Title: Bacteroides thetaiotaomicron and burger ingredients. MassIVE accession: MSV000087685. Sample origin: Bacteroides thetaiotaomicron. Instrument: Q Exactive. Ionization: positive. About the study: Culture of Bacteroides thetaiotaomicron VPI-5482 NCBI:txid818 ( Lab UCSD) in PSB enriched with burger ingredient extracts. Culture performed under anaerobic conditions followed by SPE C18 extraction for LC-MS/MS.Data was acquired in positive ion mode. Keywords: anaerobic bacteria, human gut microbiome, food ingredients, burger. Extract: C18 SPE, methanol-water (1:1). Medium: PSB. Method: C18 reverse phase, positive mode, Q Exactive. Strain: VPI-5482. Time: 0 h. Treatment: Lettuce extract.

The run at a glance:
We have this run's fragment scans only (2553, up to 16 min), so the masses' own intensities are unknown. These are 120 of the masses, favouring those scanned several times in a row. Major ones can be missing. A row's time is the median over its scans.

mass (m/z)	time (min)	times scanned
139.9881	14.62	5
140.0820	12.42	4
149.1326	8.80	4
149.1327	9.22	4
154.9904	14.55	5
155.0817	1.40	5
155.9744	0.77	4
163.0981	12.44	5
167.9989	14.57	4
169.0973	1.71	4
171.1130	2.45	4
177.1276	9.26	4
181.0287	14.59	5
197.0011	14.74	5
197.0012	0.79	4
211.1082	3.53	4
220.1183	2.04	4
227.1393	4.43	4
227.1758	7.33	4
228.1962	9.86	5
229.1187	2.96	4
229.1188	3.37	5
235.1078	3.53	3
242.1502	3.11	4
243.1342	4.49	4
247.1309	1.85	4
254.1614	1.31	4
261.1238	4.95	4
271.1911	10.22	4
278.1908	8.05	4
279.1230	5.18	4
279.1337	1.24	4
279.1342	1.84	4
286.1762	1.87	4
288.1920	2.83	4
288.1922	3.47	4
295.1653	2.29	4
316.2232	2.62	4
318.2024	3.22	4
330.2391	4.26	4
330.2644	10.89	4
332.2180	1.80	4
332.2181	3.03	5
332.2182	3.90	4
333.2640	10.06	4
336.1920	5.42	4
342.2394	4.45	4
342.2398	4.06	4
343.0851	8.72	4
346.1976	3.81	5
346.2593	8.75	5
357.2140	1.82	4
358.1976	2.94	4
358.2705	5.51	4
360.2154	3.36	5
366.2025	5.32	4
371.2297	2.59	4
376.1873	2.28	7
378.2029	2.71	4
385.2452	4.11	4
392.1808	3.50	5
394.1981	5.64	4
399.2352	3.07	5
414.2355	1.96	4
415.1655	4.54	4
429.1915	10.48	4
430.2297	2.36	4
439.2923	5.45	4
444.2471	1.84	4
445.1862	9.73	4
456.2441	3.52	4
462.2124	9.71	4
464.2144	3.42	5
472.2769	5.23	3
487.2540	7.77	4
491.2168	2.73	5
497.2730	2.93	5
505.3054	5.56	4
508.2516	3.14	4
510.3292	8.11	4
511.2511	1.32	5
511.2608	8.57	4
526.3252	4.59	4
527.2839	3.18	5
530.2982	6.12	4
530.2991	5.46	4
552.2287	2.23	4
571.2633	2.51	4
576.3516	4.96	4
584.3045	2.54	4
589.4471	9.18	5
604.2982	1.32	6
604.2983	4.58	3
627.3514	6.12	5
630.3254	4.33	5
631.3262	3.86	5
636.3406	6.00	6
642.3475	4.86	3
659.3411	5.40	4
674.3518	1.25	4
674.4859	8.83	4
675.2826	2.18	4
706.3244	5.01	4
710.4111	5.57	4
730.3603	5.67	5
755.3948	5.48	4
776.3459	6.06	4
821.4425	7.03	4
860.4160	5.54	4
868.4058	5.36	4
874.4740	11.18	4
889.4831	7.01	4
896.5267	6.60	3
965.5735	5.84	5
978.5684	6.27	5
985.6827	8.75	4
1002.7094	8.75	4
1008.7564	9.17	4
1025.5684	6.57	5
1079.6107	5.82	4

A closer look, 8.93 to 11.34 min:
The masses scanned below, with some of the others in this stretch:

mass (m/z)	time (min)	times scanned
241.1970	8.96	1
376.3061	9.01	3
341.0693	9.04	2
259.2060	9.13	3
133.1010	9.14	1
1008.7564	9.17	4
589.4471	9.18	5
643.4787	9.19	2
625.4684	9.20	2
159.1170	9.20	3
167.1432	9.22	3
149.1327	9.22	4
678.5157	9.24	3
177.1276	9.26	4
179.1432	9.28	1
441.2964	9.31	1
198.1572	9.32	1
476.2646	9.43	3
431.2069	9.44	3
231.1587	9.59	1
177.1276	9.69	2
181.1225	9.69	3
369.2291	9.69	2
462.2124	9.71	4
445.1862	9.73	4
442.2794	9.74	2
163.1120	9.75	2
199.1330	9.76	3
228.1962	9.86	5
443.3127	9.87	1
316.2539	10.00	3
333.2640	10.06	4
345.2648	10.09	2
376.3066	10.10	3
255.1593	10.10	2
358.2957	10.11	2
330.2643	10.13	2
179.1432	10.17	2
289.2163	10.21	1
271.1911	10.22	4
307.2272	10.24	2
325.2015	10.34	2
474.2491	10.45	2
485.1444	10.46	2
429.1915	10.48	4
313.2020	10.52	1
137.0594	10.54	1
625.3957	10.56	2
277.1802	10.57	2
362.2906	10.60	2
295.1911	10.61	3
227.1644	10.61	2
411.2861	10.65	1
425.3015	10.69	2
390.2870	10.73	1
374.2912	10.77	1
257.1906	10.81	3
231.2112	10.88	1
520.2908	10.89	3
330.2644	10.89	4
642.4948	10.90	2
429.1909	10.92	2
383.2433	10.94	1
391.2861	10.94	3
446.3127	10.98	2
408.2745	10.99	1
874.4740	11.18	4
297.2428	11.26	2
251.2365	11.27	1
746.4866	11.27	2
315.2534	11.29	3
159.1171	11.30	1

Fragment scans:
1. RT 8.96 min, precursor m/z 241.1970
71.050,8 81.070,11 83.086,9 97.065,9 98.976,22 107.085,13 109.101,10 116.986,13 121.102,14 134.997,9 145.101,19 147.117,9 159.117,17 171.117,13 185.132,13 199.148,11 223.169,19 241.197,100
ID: The ion at 121.102 would be the monomer if this is a proton-bound dimer. By mass alone: 159.117 C12H15+, 147.117 C11H15+, 145.101 C11H13+, 121.102 C9H13+, 109.101 C8H13+, 107.085 C8H11+, 83.086 C6H11+, 81.070 C6H9+.

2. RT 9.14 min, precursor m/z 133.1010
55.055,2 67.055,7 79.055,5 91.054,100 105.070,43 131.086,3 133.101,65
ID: The ion is C10H13+. Confidence 1.00.
Peaks: m/z 133.101 C10H13+ (precursor) | m/z 105.070 C8H9+ (loss of C2H4) | m/z 91.054 C7H7+ (loss of C3H6) | m/z 79.055 C6H7+ (loss of C4H6) | m/z 67.055 C5H7+ (loss of C5H6)

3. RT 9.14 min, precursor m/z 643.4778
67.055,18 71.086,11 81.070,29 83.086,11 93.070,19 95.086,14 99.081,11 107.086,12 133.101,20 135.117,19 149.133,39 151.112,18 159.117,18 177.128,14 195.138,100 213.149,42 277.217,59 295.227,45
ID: The ion is C36H67O9+. This ion alone may not settle the call. Confidence 0.91.
Peaks: m/z 295.227 C18H31O3+ | m/z 277.217 C18H29O2+ | m/z 213.149 C12H21O3+ | m/z 195.138 C12H19O2+ | m/z 177.128 C12H17O+ | m/z 159.117 C12H15+ | m/z 151.112 C10H15O+ | m/z 149.133 C11H17+ | m/z 135.117 C10H15+ | m/z 133.101 C10H13+ | m/z 107.086 C8H11+ | m/z 99.081 C6H11O+ | m/z 95.086 C7H11+ | m/z 93.070 C7H9+ | m/z 83.086 C6H11+ | m/z 81.070 C6H9+ | m/z 71.086 C5H11+ | m/z 67.055 C5H7+

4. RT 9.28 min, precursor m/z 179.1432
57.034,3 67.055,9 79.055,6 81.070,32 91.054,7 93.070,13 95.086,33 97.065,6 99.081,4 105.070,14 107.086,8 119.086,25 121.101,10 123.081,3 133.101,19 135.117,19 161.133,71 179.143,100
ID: Level 3: related to the [M+H-2H2O]+ ion of 12-Hydroxy lauric acid, O=C(O)CCCCCCCCCCCO, with -H2 (-2.0157 Da). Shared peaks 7, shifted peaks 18. Ion formula C12H19O+. The scaffold is a hypothesis.
Peaks: m/z 179.143 C12H19O+ (precursor) | m/z 161.133 C12H17+ (loss of H2O) | m/z 135.117 C10H15+ (loss of C2H4O) | m/z 133.101 C10H13+ (loss of C2H6O) | m/z 123.081 C8H11O+ (loss of C4H8) | m/z 121.101 C9H13+ (loss of C3H6O) | m/z 119.086 C9H11+ (loss of C3H8O) | m/z 107.086 C8H11+ (loss of C4H8O) | m/z 105.070 C8H9+ (loss of C4H10O) | m/z 99.081 C6H11O+ (loss of C6H8) | m/z 97.065 C6H9O+ (loss of C6H10) | m/z 95.086 C7H11+ (loss of C5H8O) | m/z 93.070 C7H9+ (loss of C5H10O) | m/z 91.054 C7H7+ (loss of C5H12O) | m/z 81.070 C6H9+ (loss of C6H10O) | m/z 79.055 C6H7+ | m/z 67.055 C5H7+ | m/z 57.034 C3H5O+

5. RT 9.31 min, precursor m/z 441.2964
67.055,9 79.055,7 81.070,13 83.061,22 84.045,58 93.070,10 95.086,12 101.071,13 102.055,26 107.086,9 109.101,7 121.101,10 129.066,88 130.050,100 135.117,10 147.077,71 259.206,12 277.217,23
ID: C23H41N2O6+; most likely C23H40N2O6 as [M+H]+. No structure assigned. Confidence 0.91. Likely class: Carboxylic acids and derivatives.
Peaks: m/z 277.217 C18H29O2+ | m/z 259.206 C18H27O+ | m/z 147.077 C5H11N2O3+ | m/z 135.117 C10H15+ | m/z 130.050 C5H8NO3+ | m/z 129.066 C5H9N2O2+ | m/z 121.101 C9H13+ | m/z 109.101 C8H13+ | m/z 107.086 C8H11+ | m/z 102.055 C4H8NO2+ | m/z 101.071 C4H9N2O+ | m/z 95.086 C7H11+ | m/z 93.070 C7H9+ | m/z 84.045 C4H6NO+ | m/z 83.061 C4H7N2+ | m/z 81.070 C6H9+ | m/z 79.055 C6H7+ | m/z 67.055 C5H7+

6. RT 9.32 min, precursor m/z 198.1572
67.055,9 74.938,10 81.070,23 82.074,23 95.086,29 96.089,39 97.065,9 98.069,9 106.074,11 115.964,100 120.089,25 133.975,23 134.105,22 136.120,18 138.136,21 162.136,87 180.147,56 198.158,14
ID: The ion is C12H21O2+. What was isolated is the M+1 isotope of that ion.

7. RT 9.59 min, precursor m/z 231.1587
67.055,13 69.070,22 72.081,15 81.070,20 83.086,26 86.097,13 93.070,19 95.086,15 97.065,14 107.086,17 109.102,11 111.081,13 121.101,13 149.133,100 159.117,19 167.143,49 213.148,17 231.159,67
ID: [M+H]+, C12H22O4, O=C(O)CCCCCCCCCCC(=O)O, Dodecanedioic acid [level 2] Chain, branch and double-bond positions are not determined.
Peaks: m/z 231.159 C12H23O4+ (precursor) | m/z 213.148 C12H21O3+ (loss of H2O) | m/z 167.143 C11H19O+ (loss of CH2O2 + H2O) | m/z 159.117 C12H15+ | m/z 149.133 C11H17+ | m/z 121.101 C9H13+ | m/z 111.081 C7H11O+ | m/z 109.102 C8H13+ | m/z 107.086 C8H11+ | m/z 97.065 C6H9O+ | m/z 95.086 C7H11+ | m/z 93.070 C7H9+ | m/z 83.086 C6H11+ | m/z 81.070 C6H9+ | m/z 69.070 C5H9+ | m/z 67.055 C5H7+

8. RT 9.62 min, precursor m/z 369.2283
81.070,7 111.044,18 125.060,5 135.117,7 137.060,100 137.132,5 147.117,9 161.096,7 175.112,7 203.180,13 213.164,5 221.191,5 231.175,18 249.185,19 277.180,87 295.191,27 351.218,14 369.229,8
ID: The ion is C20H33O6+. Confidence 0.92.
Peaks: m/z 369.229 C20H33O6+ (precursor) | m/z 351.218 C20H31O5+ (loss of H2O) | m/z 295.191 C17H27O4+ (loss of C3H6O2) | m/z 277.180 C17H25O3+ (loss of C3H8O3) | m/z 249.185 C16H25O2+ | m/z 231.175 C16H23O+ | m/z 221.191 C15H25O+ | m/z 203.180 C15H23+ | m/z 175.112 C12H15O+ | m/z 161.096 C11H13O+ | m/z 147.117 C11H15+ | m/z 137.132 C10H17+ | m/z 137.060 C8H9O2+ | m/z 135.117 C10H15+ | m/z 125.060 C7H9O2+ | m/z 111.044 C6H7O2+ | m/z 81.070 C6H9+

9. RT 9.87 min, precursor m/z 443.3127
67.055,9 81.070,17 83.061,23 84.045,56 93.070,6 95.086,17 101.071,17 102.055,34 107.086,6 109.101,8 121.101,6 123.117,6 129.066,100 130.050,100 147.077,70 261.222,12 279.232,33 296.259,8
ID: C23H43N2O6+; most likely C23H42N2O6 as [M+H]+. No structure assigned. Confidence 0.94. Likely class: Carboxylic acids and derivatives.
Peaks: m/z 296.259 C18H34NO2+ | m/z 279.232 C18H31O2+ | m/z 261.222 C18H29O+ | m/z 147.077 C5H11N2O3+ | m/z 130.050 C5H8NO3+ | m/z 129.066 C5H9N2O2+ | m/z 123.117 C9H15+ | m/z 121.101 C9H13+ | m/z 109.101 C8H13+ | m/z 107.086 C8H11+ | m/z 102.055 C4H8NO2+ | m/z 101.071 C4H9N2O+ | m/z 95.086 C7H11+ | m/z 93.070 C7H9+ | m/z 84.045 C4H6NO+ | m/z 83.061 C4H7N2+ | m/z 81.070 C6H9+ | m/z 67.055 C5H7+

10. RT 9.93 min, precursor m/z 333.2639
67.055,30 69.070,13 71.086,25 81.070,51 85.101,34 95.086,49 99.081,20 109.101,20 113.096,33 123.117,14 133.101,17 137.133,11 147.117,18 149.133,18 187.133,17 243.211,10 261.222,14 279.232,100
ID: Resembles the [M+H]+ spectrum of FA 18:1;O2 (m/z 315.2530); the precursor differs by +H2O. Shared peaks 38, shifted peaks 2. That gives C18H37O5+. Likely change: water added: a hydrated form, or a less dehydrated ion of the same compound.
Peaks: m/z 279.232 C18H31O2+ (loss of 3 H2O) | m/z 261.222 C18H29O+ | m/z 243.211 C18H27+ | m/z 187.133 C10H19O3+ | m/z 149.133 C11H17+ | m/z 147.117 C11H15+ | m/z 137.133 C10H17+ | m/z 133.101 C10H13+ | m/z 123.117 C9H15+ | m/z 113.096 C7H13O+ | m/z 109.101 C8H13+ | m/z 99.081 C6H11O+ | m/z 95.086 C7H11+ | m/z 85.101 C6H13+ | m/z 81.070 C6H9+ | m/z 71.086 C5H11+ | m/z 69.070 C5H9+ | m/z 67.055 C5H7+

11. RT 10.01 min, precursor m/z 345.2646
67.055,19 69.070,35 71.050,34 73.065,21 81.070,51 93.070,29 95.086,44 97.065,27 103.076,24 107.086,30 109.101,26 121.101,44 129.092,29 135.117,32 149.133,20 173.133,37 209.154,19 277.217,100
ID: The ion is C19H37O5+. This ion alone may not settle the call. Confidence 0.93.
Peaks: m/z 277.217 C18H29O2+ | m/z 173.133 C13H17+ | m/z 149.133 C11H17+ | m/z 135.117 C10H15+ | m/z 129.092 C7H13O2+ | m/z 121.101 C9H13+ | m/z 109.101 C8H13+ | m/z 107.086 C8H11+ | m/z 103.076 C5H11O2+ | m/z 97.065 C6H9O+ | m/z 95.086 C7H11+ | m/z 93.070 C7H9+ | m/z 81.070 C6H9+ | m/z 73.065 C4H9O+ | m/z 71.050 C4H7O+ | m/z 69.070 C5H9+ | m/z 67.055 C5H7+

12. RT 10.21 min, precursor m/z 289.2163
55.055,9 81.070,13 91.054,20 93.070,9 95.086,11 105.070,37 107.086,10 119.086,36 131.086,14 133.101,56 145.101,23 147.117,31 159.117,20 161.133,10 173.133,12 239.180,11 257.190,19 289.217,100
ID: The ion is C19H29O2+. Confidence 1.00.
Peaks: m/z 289.217 C19H29O2+ (precursor) | m/z 257.190 C18H25O+ (loss of CH4O) | m/z 239.180 C18H23+ | m/z 173.133 C13H17+ | m/z 161.133 C12H17+ | m/z 159.117 C12H15+ | m/z 147.117 C11H15+ | m/z 145.101 C11H13+ | m/z 133.101 C10H13+ | m/z 131.086 C10H11+ | m/z 119.086 C9H11+ | m/z 107.086 C8H11+ | m/z 105.070 C8H9+ | m/z 95.086 C7H11+ | m/z 93.070 C7H9+ | m/z 91.054 C7H7+ | m/z 81.070 C6H9+ | m/z 55.055 C4H7+

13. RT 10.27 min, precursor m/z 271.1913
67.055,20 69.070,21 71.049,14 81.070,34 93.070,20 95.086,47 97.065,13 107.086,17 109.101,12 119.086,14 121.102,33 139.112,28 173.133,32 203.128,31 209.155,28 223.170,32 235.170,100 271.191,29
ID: C15H27O4+; most likely C15H26O4 as [M+H]+. No structure assigned. Confidence 0.72.
Peaks: m/z 271.191 C15H27O4+ (precursor) | m/z 235.170 C15H23O2+ (loss of 2 H2O) | m/z 223.170 C14H23O2+ (loss of CH4O2) | m/z 209.155 C13H21O2+ (loss of C2H6O2) | m/z 203.128 C10H19O4+ (loss of C5H8) | m/z 173.133 C13H17+ | m/z 139.112 C9H15O+ | m/z 121.102 C9H13+ | m/z 119.086 C9H11+ | m/z 109.101 C8H13+ | m/z 107.086 C8H11+ | m/z 97.065 C6H9O+ | m/z 95.086 C7H11+ | m/z 93.070 C7H9+ | m/z 81.070 C6H9+ | m/z 71.049 C4H7O+ | m/z 69.070 C5H9+ | m/z 67.055 C5H7+
Candidates for C15H26O4 [M+H]+, with the chance of each: Ethylene brassylate, O=C1CCCCCCCCCCCC(=O)OCCO1: 0.34 | CC1(CO)C(O)CCC2(C)C1CCCC21OCCO1: 0.14 | none of these: 0.52

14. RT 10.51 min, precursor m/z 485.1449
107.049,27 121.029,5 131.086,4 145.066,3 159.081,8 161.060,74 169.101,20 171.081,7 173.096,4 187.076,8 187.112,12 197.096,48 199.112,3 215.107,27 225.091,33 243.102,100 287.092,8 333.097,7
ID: The ion is C25H25O10+. Confidence 0.97. Likely class: Carboxylic acids and derivatives.
Peaks: m/z 333.097 C17H17O7+ | m/z 287.092 C16H15O5+ | m/z 243.102 C15H15O3+ | m/z 225.091 C15H13O2+ | m/z 215.107 C14H15O2+ | m/z 197.096 C14H13O+ | m/z 187.112 C13H15O+ | m/z 187.076 C12H11O2+ | m/z 171.081 C12H11O+ | m/z 169.101 C13H13+ | m/z 161.060 C10H9O2+ | m/z 159.081 C11H11O+ | m/z 131.086 C10H11+ | m/z 121.029 C7H5O2+ | m/z 107.049 C7H7O+

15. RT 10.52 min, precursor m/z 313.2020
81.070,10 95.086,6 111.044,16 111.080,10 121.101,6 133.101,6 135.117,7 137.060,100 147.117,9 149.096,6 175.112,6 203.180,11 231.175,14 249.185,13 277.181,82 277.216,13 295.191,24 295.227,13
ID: The ion is C17H29O5+. Confidence 0.99.
Peaks: m/z 295.191 C17H27O4+ (loss of H2O) | m/z 277.181 C17H25O3+ (loss of 2 H2O) | m/z 249.185 C16H25O2+ (loss of CH2O2 + H2O) | m/z 231.175 C16H23O+ | m/z 203.180 C15H23+ | m/z 149.096 C10H13O+ | m/z 147.117 C11H15+ | m/z 137.060 C8H9O2+ | m/z 135.117 C10H15+ | m/z 133.101 C10H13+ | m/z 121.101 C9H13+ | m/z 111.080 C7H11O+ | m/z 111.044 C6H7O2+ | m/z 95.086 C7H11+ | m/z 81.070 C6H9+

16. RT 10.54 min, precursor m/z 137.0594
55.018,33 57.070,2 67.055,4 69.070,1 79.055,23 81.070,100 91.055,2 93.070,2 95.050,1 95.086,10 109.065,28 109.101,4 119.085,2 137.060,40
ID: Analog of 4-Methylcatechol (Cc1ccc(O)c(O)c1); mass difference +12.0000, +C. (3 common, 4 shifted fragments) Formula C8H8O2, [M+H]+. Treat the relationship as a lead only.
Peaks: m/z 137.060 C8H9O2+ (precursor) | m/z 109.065 C7H9O+ (loss of CO) | m/z 95.050 C6H7O+ (loss of C2H2O) | m/z 93.070 C7H9+ (loss of CO2) | m/z 91.055 C7H7+ (loss of CH2O2) | m/z 81.070 C6H9+ (loss of C2O2) | m/z 79.055 C6H7+ (loss of C2H2O2) | m/z 67.055 C5H7+ (loss of C3H2O2) | m/z 55.018 C3H3O+ (loss of C5H6O)

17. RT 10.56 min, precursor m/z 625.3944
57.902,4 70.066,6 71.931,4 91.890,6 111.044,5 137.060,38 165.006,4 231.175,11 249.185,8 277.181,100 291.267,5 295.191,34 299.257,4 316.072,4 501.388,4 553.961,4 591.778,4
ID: The ion is C34H57O10+. Confidence 0.98.
Peaks: m/z 295.191 C17H27O4+ | m/z 277.181 C17H25O3+ | m/z 249.185 C16H25O2+ | m/z 231.175 C16H23O+ | m/z 137.060 C8H9O2+ | m/z 111.044 C6H7O2+

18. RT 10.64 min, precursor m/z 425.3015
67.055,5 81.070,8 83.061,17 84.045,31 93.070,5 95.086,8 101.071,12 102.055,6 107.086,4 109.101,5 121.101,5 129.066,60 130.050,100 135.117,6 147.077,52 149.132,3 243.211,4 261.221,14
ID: C23H41N2O5+; most likely C23H40N2O5 as [M+H]+. No structure assigned. Confidence 0.90. Likely class: Carboxylic acids and derivatives.
Peaks: m/z 261.221 C18H29O+ | m/z 147.077 C5H11N2O3+ | m/z 135.117 C10H15+ | m/z 130.050 C5H8NO3+ | m/z 129.066 C5H9N2O2+ | m/z 121.101 C9H13+ | m/z 109.101 C8H13+ | m/z 107.086 C8H11+ | m/z 102.055 C4H8NO2+ | m/z 101.071 C4H9N2O+ | m/z 95.086 C7H11+ | m/z 93.070 C7H9+ | m/z 84.045 C4H6NO+ | m/z 83.061 C4H7N2+ | m/z 81.070 C6H9+ | m/z 67.055 C5H7+

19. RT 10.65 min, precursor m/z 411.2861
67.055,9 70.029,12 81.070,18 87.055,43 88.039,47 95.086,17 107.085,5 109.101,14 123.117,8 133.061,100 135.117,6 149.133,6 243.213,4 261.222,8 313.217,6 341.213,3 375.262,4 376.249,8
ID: C22H39N2O5+; most likely C22H38N2O5 as [M+H]+. No structure assigned. Confidence 0.93. Likely class: Carboxylic acids and derivatives.
Peaks: m/z 376.249 C22H34NO4+ (loss of H2O + NH3) | m/z 313.217 C21H29O2+ | m/z 261.222 C18H29O+ | m/z 149.133 C11H17+ | m/z 135.117 C10H15+ | m/z 133.061 C4H9N2O3+ | m/z 123.117 C9H15+ | m/z 109.101 C8H13+ | m/z 107.085 C8H11+ | m/z 95.086 C7H11+ | m/z 88.039 C3H6NO2+ | m/z 87.055 C3H7N2O+ | m/z 81.070 C6H9+ | m/z 70.029 C3H4NO+ | m/z 67.055 C5H7+

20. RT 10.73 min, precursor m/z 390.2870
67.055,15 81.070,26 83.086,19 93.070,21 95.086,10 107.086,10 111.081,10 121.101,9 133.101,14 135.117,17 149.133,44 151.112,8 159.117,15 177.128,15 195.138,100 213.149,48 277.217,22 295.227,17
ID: C20H40NO6+; most likely C20H36O6 as [M+NH4]+. No structure assigned. Confidence 0.98.
Peaks: m/z 295.227 C18H31O3+ | m/z 277.217 C18H29O2+ | m/z 213.149 C12H21O3+ | m/z 195.138 C12H19O2+ | m/z 177.128 C12H17O+ | m/z 159.117 C12H15+ | m/z 151.112 C10H15O+ | m/z 149.133 C11H17+ | m/z 135.117 C10H15+ | m/z 133.101 C10H13+ | m/z 121.101 C9H13+ | m/z 111.081 C7H11O+ | m/z 107.086 C8H11+ | m/z 95.086 C7H11+ | m/z 93.070 C7H9+ | m/z 83.086 C6H11+ | m/z 81.070 C6H9+ | m/z 67.055 C5H7+

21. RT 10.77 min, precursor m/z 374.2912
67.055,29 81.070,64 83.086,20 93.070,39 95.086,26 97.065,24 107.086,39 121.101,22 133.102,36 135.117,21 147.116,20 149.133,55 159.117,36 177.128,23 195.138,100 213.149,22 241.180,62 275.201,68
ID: C20H40NO5+; most likely C20H36O5 as [M+NH4]+. No structure assigned. Confidence 0.93. Likely class: Fatty Acyls.
Peaks: m/z 275.201 C18H27O2+ | m/z 241.180 C14H25O3+ | m/z 213.149 C12H21O3+ | m/z 195.138 C12H19O2+ | m/z 177.128 C12H17O+ | m/z 159.117 C12H15+ | m/z 149.133 C11H17+ | m/z 147.116 C11H15+ | m/z 135.117 C10H15+ | m/z 133.102 C10H13+ | m/z 121.101 C9H13+ | m/z 107.086 C8H11+ | m/z 97.065 C6H9O+ | m/z 95.086 C7H11+ | m/z 93.070 C7H9+ | m/z 83.086 C6H11+ | m/z 81.070 C6H9+ | m/z 67.055 C5H7+

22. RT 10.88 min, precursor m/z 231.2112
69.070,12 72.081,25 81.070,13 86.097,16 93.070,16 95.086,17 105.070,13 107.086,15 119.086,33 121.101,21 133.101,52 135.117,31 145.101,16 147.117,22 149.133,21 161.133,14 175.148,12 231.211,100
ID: Neutral losses: C4H8 to 175.148. By mass alone: 161.133 C12H17+, 149.133 C11H17+, 147.117 C11H15+, 145.101 C11H13+, 135.117 C10H15+, 133.101 C10H13+, 121.101 C9H13+, 119.086 C9H11+, 107.086 C8H11+, 105.070 C8H9+, 95.086 C7H11+, 93.070 C7H9+, 81.070 C6H9+, 69.070 C5H9+.

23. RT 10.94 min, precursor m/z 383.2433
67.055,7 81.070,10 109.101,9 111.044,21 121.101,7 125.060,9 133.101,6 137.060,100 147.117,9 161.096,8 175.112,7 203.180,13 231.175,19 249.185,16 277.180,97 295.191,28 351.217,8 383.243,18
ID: The ion is C21H35O6+. Confidence 0.90.
Peaks: m/z 383.243 C21H35O6+ (precursor) | m/z 351.217 C20H31O5+ (loss of CH4O) | m/z 295.191 C17H27O4+ (loss of C4H8O2) | m/z 277.180 C17H25O3+ | m/z 249.185 C16H25O2+ | m/z 231.175 C16H23O+ | m/z 203.180 C15H23+ | m/z 175.112 C12H15O+ | m/z 161.096 C11H13O+ | m/z 147.117 C11H15+ | m/z 137.060 C8H9O2+ | m/z 133.101 C10H13+ | m/z 125.060 C7H9O2+ | m/z 121.101 C9H13+ | m/z 111.044 C6H7O2+ | m/z 109.101 C8H13+ | m/z 81.070 C6H9+ | m/z 67.055 C5H7+

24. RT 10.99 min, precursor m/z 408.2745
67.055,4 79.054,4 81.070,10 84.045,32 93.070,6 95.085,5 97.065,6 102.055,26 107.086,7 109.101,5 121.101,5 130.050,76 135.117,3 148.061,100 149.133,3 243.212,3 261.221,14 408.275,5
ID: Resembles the [M+H]+ spectrum of FA 18:1 amide of glutamic acid (m/z 412.3057); the precursor differs by -H4. 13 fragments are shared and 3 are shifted. Likely C23H37NO5, observed as [M+H]+. Most simply four fewer hydrogens (two more double bonds or rings), position undetermined.
Peaks: m/z 408.275 C23H38NO5+ (precursor) | m/z 261.221 C18H29O+ | m/z 243.212 C18H27+ | m/z 149.133 C11H17+ | m/z 148.061 C5H10NO4+ | m/z 135.117 C10H15+ | m/z 130.050 C5H8NO3+ | m/z 121.101 C9H13+ | m/z 109.101 C8H13+ | m/z 107.086 C8H11+ | m/z 102.055 C4H8NO2+ | m/z 95.085 C7H11+ | m/z 93.070 C7H9+ | m/z 84.045 C4H6NO+ | m/z 81.070 C6H9+ | m/z 79.054 C6H7+

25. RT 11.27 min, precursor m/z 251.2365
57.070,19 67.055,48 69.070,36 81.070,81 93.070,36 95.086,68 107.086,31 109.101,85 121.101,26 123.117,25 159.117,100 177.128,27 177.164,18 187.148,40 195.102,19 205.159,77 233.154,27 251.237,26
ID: By mass alone: 123.117 C9H15+, 121.101 C9H13+, 109.101 C8H13+, 107.086 C8H11+, 95.086 C7H11+, 93.070 C7H9+, 81.070 C6H9+, 69.070 C5H9+, 67.055 C5H7+, 57.070 C4H9+.

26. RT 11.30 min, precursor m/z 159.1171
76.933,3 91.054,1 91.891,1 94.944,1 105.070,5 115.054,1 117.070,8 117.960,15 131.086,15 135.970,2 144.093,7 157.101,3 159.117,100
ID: The ion is C12H15+. May be an in-source fragment. Confidence 1.00.
Peaks: m/z 159.117 C12H15+ (precursor) | m/z 144.093 C11H12+• | m/z 131.086 C10H11+ (loss of C2H4) | m/z 117.070 C9H9+ (loss of C3H6) | m/z 115.054 C9H7+ (loss of C3H8) | m/z 105.070 C8H9+ (loss of C4H6) | m/z 91.054 C7H7+ (loss of C5H8)

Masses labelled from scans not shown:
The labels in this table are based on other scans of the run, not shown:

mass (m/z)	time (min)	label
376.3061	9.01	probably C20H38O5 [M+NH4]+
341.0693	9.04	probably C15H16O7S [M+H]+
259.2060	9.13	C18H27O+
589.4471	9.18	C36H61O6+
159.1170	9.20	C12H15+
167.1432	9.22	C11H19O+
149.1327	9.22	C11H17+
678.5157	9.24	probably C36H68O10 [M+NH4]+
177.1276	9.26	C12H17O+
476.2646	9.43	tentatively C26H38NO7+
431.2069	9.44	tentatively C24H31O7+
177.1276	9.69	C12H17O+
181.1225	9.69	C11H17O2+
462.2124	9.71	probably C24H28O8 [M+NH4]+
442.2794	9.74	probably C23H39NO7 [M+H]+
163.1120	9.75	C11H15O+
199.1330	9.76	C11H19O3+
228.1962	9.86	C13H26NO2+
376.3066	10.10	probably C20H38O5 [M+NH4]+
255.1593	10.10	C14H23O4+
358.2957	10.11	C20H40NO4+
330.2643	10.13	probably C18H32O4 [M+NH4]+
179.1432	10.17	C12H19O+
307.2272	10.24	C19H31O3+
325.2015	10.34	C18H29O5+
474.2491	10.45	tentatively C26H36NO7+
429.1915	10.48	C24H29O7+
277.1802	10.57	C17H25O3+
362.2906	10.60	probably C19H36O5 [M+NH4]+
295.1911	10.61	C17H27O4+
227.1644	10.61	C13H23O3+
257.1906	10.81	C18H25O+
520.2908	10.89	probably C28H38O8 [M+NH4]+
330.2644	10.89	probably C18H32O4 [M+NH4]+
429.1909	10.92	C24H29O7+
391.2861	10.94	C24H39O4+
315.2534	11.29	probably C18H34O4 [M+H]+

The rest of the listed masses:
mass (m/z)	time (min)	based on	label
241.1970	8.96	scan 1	not assigned
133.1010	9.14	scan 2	C10H13+
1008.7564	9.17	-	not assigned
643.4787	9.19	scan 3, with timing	probably [M+H-H2O]+ of the molecule that gives 678.5157 (C36H68O10)
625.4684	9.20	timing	probably [M+H-2H2O]+ of the molecule that gives 678.5157 (C36H68O10)
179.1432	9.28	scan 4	C12H19O+
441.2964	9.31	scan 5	probably C23H40N2O6 [M+H]+
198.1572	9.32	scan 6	perhaps an isotope peak of C12H21O2+
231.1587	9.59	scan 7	putatively Dodecanedioic acid or an isomer, C12H22O4 [M+H]+
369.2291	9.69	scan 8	C20H33O6+
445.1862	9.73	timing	probably [M+H]+ of the molecule that gives 462.2124 (C24H28O8)
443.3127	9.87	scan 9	probably C23H42N2O6 [M+H]+
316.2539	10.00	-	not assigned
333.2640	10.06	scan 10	C18H37O5+
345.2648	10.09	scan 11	probably C19H37O5+
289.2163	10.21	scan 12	C19H29O2+
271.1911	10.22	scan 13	probably C15H26O4 [M+H]+
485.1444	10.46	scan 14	C25H25O10+
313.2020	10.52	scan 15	C17H29O5+
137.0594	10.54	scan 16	probably C8H8O2 [M+H]+
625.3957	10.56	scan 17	C34H57O10+
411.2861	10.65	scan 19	probably C22H38N2O5 [M+H]+
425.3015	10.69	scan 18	probably C23H40N2O5 [M+H]+
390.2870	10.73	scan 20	probably C20H36O6 [M+NH4]+
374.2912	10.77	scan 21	probably C20H36O5 [M+NH4]+
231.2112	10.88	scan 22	not assigned
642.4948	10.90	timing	probably [2M+NH4]+ of the molecule that gives 330.2644 (C18H32O4)
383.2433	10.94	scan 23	C21H35O6+
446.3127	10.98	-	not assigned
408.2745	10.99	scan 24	probably C23H37NO5 [M+H]+
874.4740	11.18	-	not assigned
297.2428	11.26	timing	probably [M+H-H2O]+ of the molecule that gives 315.2534 (C18H34O4)
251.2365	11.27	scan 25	not assigned
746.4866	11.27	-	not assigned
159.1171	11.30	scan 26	C12H15+

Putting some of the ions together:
- At 9.24 min, 3 masses probably come from one molecule, C36H68O10: 678.5157 [M+NH4]+, 643.4787 [M+H-H2O]+ and 625.4684 [M+H-2H2O]+.
- At 9.71 min, 2 masses probably come from one molecule, C24H28O8: 462.2124 [M+NH4]+ and 445.1862 [M+H]+.
- At 10.89 min, 2 masses probably come from one molecule, C18H32O4: 330.2644 [M+NH4]+ and 642.4948 [2M+NH4]+.
- At 11.29 min, 2 masses probably come from one molecule, C18H34O4: 315.2534 [M+H]+ and 297.2428 [M+H-H2O]+.